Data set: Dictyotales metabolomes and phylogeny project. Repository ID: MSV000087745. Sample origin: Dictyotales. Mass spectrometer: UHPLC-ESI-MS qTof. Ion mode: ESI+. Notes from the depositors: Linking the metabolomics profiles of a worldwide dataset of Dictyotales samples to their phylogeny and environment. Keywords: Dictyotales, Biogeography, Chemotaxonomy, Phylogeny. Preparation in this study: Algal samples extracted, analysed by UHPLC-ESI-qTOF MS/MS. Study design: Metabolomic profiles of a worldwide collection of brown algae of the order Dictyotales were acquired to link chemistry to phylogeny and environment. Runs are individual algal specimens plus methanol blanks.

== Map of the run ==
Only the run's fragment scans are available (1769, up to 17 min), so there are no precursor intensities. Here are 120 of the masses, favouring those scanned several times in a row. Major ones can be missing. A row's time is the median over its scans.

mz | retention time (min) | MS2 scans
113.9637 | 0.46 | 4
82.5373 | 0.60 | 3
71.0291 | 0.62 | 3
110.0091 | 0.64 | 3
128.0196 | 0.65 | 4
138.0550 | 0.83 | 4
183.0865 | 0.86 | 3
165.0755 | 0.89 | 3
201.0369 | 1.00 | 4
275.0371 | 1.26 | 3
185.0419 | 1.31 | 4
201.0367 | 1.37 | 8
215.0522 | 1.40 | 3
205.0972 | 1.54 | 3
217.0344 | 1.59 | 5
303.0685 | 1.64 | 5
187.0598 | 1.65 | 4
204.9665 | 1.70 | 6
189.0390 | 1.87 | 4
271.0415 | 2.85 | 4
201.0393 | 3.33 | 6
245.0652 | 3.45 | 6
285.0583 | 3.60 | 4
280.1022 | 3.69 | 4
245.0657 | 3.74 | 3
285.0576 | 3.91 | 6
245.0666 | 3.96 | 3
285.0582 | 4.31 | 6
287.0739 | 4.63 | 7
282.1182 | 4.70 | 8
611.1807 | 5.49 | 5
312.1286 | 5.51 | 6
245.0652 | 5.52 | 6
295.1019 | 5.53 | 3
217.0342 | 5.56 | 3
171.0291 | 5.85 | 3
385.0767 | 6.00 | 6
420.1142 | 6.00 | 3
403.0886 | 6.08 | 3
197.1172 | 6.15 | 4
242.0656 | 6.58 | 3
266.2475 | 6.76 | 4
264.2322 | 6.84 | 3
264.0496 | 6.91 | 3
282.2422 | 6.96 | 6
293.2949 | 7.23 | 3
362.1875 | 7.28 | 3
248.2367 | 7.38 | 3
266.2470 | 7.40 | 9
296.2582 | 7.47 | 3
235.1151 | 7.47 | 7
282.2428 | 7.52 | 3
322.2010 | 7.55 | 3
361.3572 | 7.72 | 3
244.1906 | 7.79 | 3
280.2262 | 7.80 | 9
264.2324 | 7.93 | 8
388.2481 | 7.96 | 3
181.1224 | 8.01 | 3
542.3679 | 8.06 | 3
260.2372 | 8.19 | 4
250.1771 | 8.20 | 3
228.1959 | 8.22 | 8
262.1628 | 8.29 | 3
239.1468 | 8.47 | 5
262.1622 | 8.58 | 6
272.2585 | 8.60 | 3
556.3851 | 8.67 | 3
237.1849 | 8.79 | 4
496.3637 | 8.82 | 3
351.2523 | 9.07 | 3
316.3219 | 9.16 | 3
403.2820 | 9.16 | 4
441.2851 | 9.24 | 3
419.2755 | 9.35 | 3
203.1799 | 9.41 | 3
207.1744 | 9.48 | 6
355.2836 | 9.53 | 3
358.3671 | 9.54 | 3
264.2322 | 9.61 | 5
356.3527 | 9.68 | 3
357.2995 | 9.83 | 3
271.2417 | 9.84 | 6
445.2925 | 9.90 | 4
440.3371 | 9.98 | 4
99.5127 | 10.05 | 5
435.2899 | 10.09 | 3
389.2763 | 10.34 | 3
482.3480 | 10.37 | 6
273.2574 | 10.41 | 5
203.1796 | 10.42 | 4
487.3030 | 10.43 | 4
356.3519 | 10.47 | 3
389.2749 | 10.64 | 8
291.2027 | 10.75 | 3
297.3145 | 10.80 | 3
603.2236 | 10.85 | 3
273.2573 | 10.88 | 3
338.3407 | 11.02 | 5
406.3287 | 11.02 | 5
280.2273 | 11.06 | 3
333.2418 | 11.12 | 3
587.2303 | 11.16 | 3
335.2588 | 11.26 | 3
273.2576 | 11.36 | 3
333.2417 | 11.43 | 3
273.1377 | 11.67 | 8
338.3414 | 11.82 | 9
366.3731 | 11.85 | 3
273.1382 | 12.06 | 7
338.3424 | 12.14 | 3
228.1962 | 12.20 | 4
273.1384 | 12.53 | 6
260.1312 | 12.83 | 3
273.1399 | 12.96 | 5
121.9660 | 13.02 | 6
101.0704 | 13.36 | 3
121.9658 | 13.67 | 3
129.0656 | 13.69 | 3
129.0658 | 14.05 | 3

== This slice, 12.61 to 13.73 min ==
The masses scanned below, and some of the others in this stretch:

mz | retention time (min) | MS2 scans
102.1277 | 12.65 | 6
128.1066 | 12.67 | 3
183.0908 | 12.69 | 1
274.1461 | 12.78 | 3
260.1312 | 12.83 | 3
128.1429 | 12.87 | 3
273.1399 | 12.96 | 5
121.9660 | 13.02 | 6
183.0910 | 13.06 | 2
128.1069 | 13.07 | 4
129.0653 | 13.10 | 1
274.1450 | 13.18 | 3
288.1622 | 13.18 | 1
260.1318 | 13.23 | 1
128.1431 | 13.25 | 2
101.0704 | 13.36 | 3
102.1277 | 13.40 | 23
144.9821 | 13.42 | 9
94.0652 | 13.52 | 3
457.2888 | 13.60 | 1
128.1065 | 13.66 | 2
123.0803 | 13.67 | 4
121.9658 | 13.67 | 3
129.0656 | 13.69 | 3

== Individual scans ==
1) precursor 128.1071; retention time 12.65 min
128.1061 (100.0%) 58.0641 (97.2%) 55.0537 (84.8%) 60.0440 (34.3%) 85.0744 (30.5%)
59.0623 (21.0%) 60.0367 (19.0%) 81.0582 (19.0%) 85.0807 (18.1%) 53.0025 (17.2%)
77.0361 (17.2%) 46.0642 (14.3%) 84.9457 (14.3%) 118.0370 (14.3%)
The ion is C7H14NO+. A better scan would help confirm this.
Fragment ions: 46.0642 = C2H8N+ (loss of C5H6O) | 53.0025 = C3HO+ | 55.0537 = C4H7+ (loss of C3H7NO) | 58.0641 = C3H8N+ (loss of C4H6O) | 60.0440 = C2H6NO+ (loss of C5H8) | 128.1061 = C7H14NO+ (precursor)

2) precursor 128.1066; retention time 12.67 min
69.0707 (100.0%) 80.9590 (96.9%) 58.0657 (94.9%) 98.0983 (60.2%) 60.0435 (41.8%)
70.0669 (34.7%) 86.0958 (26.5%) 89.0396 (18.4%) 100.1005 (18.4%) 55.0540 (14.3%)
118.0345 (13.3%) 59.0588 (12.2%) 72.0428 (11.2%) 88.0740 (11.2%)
The ion is C7H14NO+.

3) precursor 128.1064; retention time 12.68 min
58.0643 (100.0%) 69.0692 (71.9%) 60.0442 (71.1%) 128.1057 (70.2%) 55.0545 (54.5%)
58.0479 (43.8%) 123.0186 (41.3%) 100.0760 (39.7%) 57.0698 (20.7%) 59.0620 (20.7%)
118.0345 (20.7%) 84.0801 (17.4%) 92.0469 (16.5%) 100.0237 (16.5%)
The ion is C7H14NO+. A better scan would help confirm this.
Fragment ions: 55.0545 = C4H7+ (loss of C3H7NO) | 57.0698 = C4H9+ (loss of C3H5NO) | 58.0643 = C3H8N+ (loss of C4H6O) | 60.0442 = C2H6NO+ (loss of C5H8) | 69.0692 = C5H9+ (loss of C2H5NO) | 84.0801 = C5H10N+ (loss of C2H4O) | 100.0760 = C5H10NO+ (loss of C2H4) | 128.1057 = C7H14NO+ (precursor)

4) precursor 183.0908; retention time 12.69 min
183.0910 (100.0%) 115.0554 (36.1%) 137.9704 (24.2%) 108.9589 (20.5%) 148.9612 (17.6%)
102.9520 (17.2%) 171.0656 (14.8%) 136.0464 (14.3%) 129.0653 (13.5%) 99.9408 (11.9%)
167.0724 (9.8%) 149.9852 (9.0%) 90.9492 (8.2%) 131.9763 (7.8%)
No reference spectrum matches. Formula: undetermined.

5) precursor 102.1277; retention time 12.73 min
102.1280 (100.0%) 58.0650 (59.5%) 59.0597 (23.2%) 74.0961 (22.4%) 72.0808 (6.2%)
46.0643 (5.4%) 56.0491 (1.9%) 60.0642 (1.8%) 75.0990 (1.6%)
[M+H]+ of C6H15N, probably Triethylamine, CCN(CC)CC. Likely class: Organonitrogen compounds.
Fragment ions: 46.0643 = C2H8N+ (loss of C4H8) | 58.0650 = C3H8N+ (loss of C3H8) | 72.0808 = C4H10N+ (loss of C2H6) | 74.0961 = C4H12N+ (loss of C2H4) | 102.1280 = C6H16N+ (precursor)
Candidates for C6H15N [M+H]+, with the chance of each: Triethylamine, CCN(CC)CC: 0.82 | other: 0.18

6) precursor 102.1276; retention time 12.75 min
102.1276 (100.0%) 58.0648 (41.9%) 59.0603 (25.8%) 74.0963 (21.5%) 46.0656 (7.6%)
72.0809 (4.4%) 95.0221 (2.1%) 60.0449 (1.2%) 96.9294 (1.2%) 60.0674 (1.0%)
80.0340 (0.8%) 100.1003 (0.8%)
[M+H]+ of C6H15N, probably Triethylamine, CCN(CC)CC. Likely class: Organonitrogen compounds.
Fragment ions: 46.0656 = C2H8N+ (loss of C4H8) | 58.0648 = C3H8N+ (loss of C3H8) | 72.0809 = C4H10N+ (loss of C2H6) | 74.0963 = C4H12N+ (loss of C2H4) | 102.1276 = C6H16N+ (precursor)
Candidates for C6H15N [M+H]+, with the chance of each: Triethylamine, CCN(CC)CC: 0.82 | other: 0.18

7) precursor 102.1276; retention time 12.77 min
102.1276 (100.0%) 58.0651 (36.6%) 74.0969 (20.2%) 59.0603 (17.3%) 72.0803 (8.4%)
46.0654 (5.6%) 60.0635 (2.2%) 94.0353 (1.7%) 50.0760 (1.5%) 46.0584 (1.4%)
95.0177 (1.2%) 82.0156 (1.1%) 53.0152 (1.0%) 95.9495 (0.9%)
[M+H]+ of C6H15N; best candidate, uncertain: Triethylamine, CCN(CC)CC. This spectrum alone may not be enough to confirm it.
Fragment ions: 46.0654 = C2H8N+ (loss of C4H8) | 58.0651 = C3H8N+ (loss of C3H8) | 72.0803 = C4H10N+ (loss of C2H6) | 74.0969 = C4H12N+ (loss of C2H4) | 102.1276 = C6H16N+ (precursor)
Candidates for C6H15N [M+H]+, with the chance of each: Triethylamine, CCN(CC)CC: 0.55 | other: 0.45

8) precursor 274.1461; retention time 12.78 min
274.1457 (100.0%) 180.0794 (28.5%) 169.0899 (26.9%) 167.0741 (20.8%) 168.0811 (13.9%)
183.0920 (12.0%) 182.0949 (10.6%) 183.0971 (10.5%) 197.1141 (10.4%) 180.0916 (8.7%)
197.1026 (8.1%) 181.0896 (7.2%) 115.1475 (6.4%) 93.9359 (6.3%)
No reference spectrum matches. Formula: undetermined. Small ions: 115.1475 C8H19+.

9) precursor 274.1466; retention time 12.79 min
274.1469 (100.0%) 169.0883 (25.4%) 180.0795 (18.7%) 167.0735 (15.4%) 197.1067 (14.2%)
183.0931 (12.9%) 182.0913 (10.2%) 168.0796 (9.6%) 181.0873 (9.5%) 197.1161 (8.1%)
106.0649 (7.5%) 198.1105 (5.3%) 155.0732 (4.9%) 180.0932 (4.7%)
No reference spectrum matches. Formula: undetermined.

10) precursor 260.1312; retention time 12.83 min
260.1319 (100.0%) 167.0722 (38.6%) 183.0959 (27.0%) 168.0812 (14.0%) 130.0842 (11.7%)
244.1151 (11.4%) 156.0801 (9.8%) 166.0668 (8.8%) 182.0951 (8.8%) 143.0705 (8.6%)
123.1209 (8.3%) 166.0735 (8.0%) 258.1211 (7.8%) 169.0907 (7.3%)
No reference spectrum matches. Formula: undetermined. Small ions: 143.0705 C7H11O3+.

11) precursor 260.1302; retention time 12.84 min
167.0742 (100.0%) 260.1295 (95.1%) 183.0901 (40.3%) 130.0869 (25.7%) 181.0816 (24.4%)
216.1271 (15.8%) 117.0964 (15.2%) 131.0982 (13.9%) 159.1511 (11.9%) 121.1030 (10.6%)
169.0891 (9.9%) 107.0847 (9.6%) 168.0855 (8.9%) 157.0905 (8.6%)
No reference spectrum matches. Formula: undetermined. Small ions: 107.0847 C8H11+.

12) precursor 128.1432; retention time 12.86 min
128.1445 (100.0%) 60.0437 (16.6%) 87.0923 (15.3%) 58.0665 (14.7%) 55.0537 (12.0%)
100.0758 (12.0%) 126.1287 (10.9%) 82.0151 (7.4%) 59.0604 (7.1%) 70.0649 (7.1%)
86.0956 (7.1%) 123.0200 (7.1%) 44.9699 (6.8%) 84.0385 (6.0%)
Ion C8H18N+, likely [M+H]+ of C8H17N; structure open.

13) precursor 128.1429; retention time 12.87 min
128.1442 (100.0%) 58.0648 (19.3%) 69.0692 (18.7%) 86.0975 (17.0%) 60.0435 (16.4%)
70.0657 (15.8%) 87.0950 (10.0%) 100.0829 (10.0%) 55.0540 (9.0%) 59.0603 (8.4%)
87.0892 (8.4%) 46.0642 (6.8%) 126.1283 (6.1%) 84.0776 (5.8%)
Ion C8H18N+, likely [M+H]+ of C8H17N; structure open.

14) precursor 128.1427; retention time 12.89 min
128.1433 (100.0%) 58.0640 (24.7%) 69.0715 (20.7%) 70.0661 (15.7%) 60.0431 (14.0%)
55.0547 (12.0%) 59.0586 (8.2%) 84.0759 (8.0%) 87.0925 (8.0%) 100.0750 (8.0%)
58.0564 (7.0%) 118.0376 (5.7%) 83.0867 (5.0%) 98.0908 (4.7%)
The ion is C8H18N+. A better scan would help confirm this.

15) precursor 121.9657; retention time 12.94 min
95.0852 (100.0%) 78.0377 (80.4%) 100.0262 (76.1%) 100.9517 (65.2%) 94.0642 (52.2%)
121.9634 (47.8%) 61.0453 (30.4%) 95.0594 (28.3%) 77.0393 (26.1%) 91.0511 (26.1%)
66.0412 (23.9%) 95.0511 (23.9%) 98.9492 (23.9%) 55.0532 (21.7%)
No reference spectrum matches. Formula: undetermined.

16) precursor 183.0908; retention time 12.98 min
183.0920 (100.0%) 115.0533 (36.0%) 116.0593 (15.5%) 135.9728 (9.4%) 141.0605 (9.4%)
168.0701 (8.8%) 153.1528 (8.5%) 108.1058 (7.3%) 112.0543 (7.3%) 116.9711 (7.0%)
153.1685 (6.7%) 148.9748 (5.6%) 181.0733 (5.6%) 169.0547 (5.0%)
[M+H]+ of C12H10N2; best candidate, uncertain: Harman, Cc1nccc2c1[nH]c1ccccc12.

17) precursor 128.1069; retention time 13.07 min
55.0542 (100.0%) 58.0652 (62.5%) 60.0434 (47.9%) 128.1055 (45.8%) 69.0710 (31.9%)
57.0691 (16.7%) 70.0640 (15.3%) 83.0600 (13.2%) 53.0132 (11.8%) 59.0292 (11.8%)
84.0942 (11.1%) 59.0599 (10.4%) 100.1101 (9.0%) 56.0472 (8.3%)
The ion is C7H14NO+. A better scan would help confirm this.
Fragment ions: 55.0542 = C4H7+ (loss of C3H7NO) | 57.0691 = C4H9+ (loss of C3H5NO) | 58.0652 = C3H8N+ (loss of C4H6O) | 60.0434 = C2H6NO+ (loss of C5H8) | 70.0640 = C4H8N+ (loss of C3H6O) | 128.1055 = C7H14NO+ (precursor)

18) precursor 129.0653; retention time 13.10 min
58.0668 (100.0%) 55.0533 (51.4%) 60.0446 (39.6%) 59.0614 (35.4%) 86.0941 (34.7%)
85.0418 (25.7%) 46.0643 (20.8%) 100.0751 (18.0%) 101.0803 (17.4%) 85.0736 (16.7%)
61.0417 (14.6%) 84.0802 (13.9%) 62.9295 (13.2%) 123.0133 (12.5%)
The ion is C5H9N2O2+. A better scan would help confirm this.

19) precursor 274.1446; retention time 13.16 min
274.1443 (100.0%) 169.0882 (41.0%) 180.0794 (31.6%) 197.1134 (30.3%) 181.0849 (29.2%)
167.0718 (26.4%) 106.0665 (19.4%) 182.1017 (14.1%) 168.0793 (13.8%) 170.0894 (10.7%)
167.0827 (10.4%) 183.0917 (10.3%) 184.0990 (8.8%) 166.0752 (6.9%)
Tentative composition C16H20NO3+. A better scan would help confirm this.

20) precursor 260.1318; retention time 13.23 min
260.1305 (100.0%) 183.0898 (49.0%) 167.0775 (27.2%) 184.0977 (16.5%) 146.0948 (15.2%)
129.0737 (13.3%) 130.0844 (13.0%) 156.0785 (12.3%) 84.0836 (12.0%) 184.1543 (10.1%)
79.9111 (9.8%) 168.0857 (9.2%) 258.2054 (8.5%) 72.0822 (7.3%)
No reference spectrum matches. Formula: undetermined.

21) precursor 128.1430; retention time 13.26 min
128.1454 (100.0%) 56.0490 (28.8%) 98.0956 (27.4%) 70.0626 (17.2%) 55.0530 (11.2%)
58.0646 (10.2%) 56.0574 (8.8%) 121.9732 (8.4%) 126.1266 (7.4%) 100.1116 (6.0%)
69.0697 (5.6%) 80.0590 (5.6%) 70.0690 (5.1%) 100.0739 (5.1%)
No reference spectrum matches. Formula: undetermined. Losses from the precursor: C2H4 to 100.1116, C3H9N to 69.0697. Small ions: 126.1266 C8H16N+, 100.1116 C6H14N+, 98.0956 C6H12N+, 69.0697 C5H9+, 58.0646 C3H8N+, 56.0490 C3H6N+.

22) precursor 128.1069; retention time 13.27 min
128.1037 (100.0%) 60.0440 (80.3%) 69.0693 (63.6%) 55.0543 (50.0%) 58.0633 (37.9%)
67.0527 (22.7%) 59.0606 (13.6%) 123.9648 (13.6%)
The ion is C7H14NO+.
Fragment ions: 55.0543 = C4H7+ (loss of C3H7NO) | 60.0440 = C2H6NO+ (loss of C5H8) | 69.0693 = C5H9+ (loss of C2H5NO)

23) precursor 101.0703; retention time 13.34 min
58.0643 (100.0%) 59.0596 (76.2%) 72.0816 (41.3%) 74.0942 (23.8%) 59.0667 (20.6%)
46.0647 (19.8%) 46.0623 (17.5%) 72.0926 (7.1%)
Ion C4H9N2O+, likely [M+H]+ of C4H8N2O; structure open.
Fragment ions: 46.0647 = C2H8N+ (loss of C2HNO) | 58.0643 = C3H8N+ (loss of HNCO) | 59.0596 = C2H7N2+ (loss of C2H2O)

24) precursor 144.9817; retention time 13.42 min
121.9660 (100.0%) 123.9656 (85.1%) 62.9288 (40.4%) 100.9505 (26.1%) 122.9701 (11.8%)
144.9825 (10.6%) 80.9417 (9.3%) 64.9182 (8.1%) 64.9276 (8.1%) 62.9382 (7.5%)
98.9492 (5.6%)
Likely inorganic or metal-containing ion.

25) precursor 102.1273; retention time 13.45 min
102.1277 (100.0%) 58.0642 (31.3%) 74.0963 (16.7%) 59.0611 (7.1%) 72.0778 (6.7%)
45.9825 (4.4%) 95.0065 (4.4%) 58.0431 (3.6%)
Ion C6H16N+, likely [M+H]+ of C6H15N; structure open. Likely class: Organonitrogen compounds. A better scan would help confirm this.
Fragment ions: 58.0642 = C3H8N+ (loss of C3H8) | 74.0963 = C4H12N+ (loss of C2H4) | 102.1277 = C6H16N+ (precursor)
Candidates for C6H15N [M+H]+, with the chance of each: Triethylamine, CCN(CC)CC: 0.35 | hexylamine, CCCCCCN: 0.19 | methanidyl(pentan-2-yl)azanium, [CH2-][NH2+]C(C)CCC: 0.07 | other: 0.39

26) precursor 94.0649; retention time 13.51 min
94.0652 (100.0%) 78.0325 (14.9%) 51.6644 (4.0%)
The ion is C6H8N+. A better scan would help confirm this.

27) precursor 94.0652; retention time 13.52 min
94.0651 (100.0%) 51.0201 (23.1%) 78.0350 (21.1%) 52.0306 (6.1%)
The ion is C6H8N+. A better scan would help confirm this.

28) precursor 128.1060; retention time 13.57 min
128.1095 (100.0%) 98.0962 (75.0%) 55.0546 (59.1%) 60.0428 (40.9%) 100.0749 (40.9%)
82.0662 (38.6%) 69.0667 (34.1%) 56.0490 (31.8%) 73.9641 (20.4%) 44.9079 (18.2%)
Ion C7H14NO+, likely [M+H]+ of C7H13NO; structure open. A better scan would help confirm this.
Fragment ions: 55.0546 = C4H7+ (loss of C3H7NO) | 56.0490 = C3H6N+ (loss of C4H8O) | 98.0962 = C6H12N+ (loss of CH2O) | 100.0749 = C5H10NO+ (loss of C2H4)

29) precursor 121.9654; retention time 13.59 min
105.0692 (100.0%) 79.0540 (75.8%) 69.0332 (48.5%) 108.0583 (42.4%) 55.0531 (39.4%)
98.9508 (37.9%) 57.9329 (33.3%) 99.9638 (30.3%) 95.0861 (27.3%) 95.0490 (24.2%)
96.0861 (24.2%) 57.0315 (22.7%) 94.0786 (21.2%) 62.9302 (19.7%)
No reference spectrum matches. Formula: undetermined.

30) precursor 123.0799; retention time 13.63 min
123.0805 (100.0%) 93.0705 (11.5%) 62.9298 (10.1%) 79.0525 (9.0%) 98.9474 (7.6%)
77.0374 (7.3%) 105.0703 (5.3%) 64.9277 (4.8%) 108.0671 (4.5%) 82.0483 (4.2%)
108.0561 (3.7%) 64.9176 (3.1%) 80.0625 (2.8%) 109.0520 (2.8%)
The ion is C8H11O+.

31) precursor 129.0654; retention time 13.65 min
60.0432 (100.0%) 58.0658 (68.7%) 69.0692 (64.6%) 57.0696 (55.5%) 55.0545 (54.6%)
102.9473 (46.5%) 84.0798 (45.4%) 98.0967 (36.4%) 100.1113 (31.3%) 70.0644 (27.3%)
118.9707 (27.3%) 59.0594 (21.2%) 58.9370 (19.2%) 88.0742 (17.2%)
The ion is C5H9N2O2+. A better scan would help confirm this.

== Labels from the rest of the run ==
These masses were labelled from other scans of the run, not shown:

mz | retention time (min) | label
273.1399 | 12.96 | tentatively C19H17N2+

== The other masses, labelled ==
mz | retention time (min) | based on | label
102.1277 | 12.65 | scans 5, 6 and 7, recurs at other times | likely Triethylamine, C6H15N [M+H]+, usually a lab contaminant (perhaps background, or a peak's tail)
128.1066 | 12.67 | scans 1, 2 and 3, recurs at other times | probably C7H14NO+ (perhaps background, or a peak's tail)
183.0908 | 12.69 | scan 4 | unknown
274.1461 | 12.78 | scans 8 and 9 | unknown
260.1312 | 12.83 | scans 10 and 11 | unknown
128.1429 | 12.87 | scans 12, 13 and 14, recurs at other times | probably C8H17N [M+H]+ (perhaps background, or a peak's tail)
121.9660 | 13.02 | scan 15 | unknown
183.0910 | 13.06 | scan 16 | tentatively Harman, C12H10N2 [M+H]+
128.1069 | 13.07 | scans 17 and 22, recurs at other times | probably C7H14NO+ (perhaps background, or a peak's tail)
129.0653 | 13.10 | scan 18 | probably C5H9N2O2+
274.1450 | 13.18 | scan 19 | tentatively C16H20NO3+
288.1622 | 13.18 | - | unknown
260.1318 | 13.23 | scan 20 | unknown
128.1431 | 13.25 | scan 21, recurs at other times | unknown (perhaps background, or a peak's tail)
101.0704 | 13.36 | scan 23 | probably C4H8N2O [M+H]+
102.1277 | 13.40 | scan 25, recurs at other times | probably C6H15N [M+H]+ (perhaps background, or a peak's tail)
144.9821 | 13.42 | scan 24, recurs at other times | probably an inorganic or metal-containing ion (perhaps background, or a peak's tail)
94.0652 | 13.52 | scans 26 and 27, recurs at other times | probably C6H8N+ (perhaps background, or a peak's tail)
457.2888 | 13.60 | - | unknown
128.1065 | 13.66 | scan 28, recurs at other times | probably C7H13NO [M+H]+ (perhaps background, or a peak's tail)
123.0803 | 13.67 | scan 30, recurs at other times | probably C8H11O+ (perhaps background, or a peak's tail)
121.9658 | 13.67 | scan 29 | unknown
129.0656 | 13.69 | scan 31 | probably C5H9N2O2+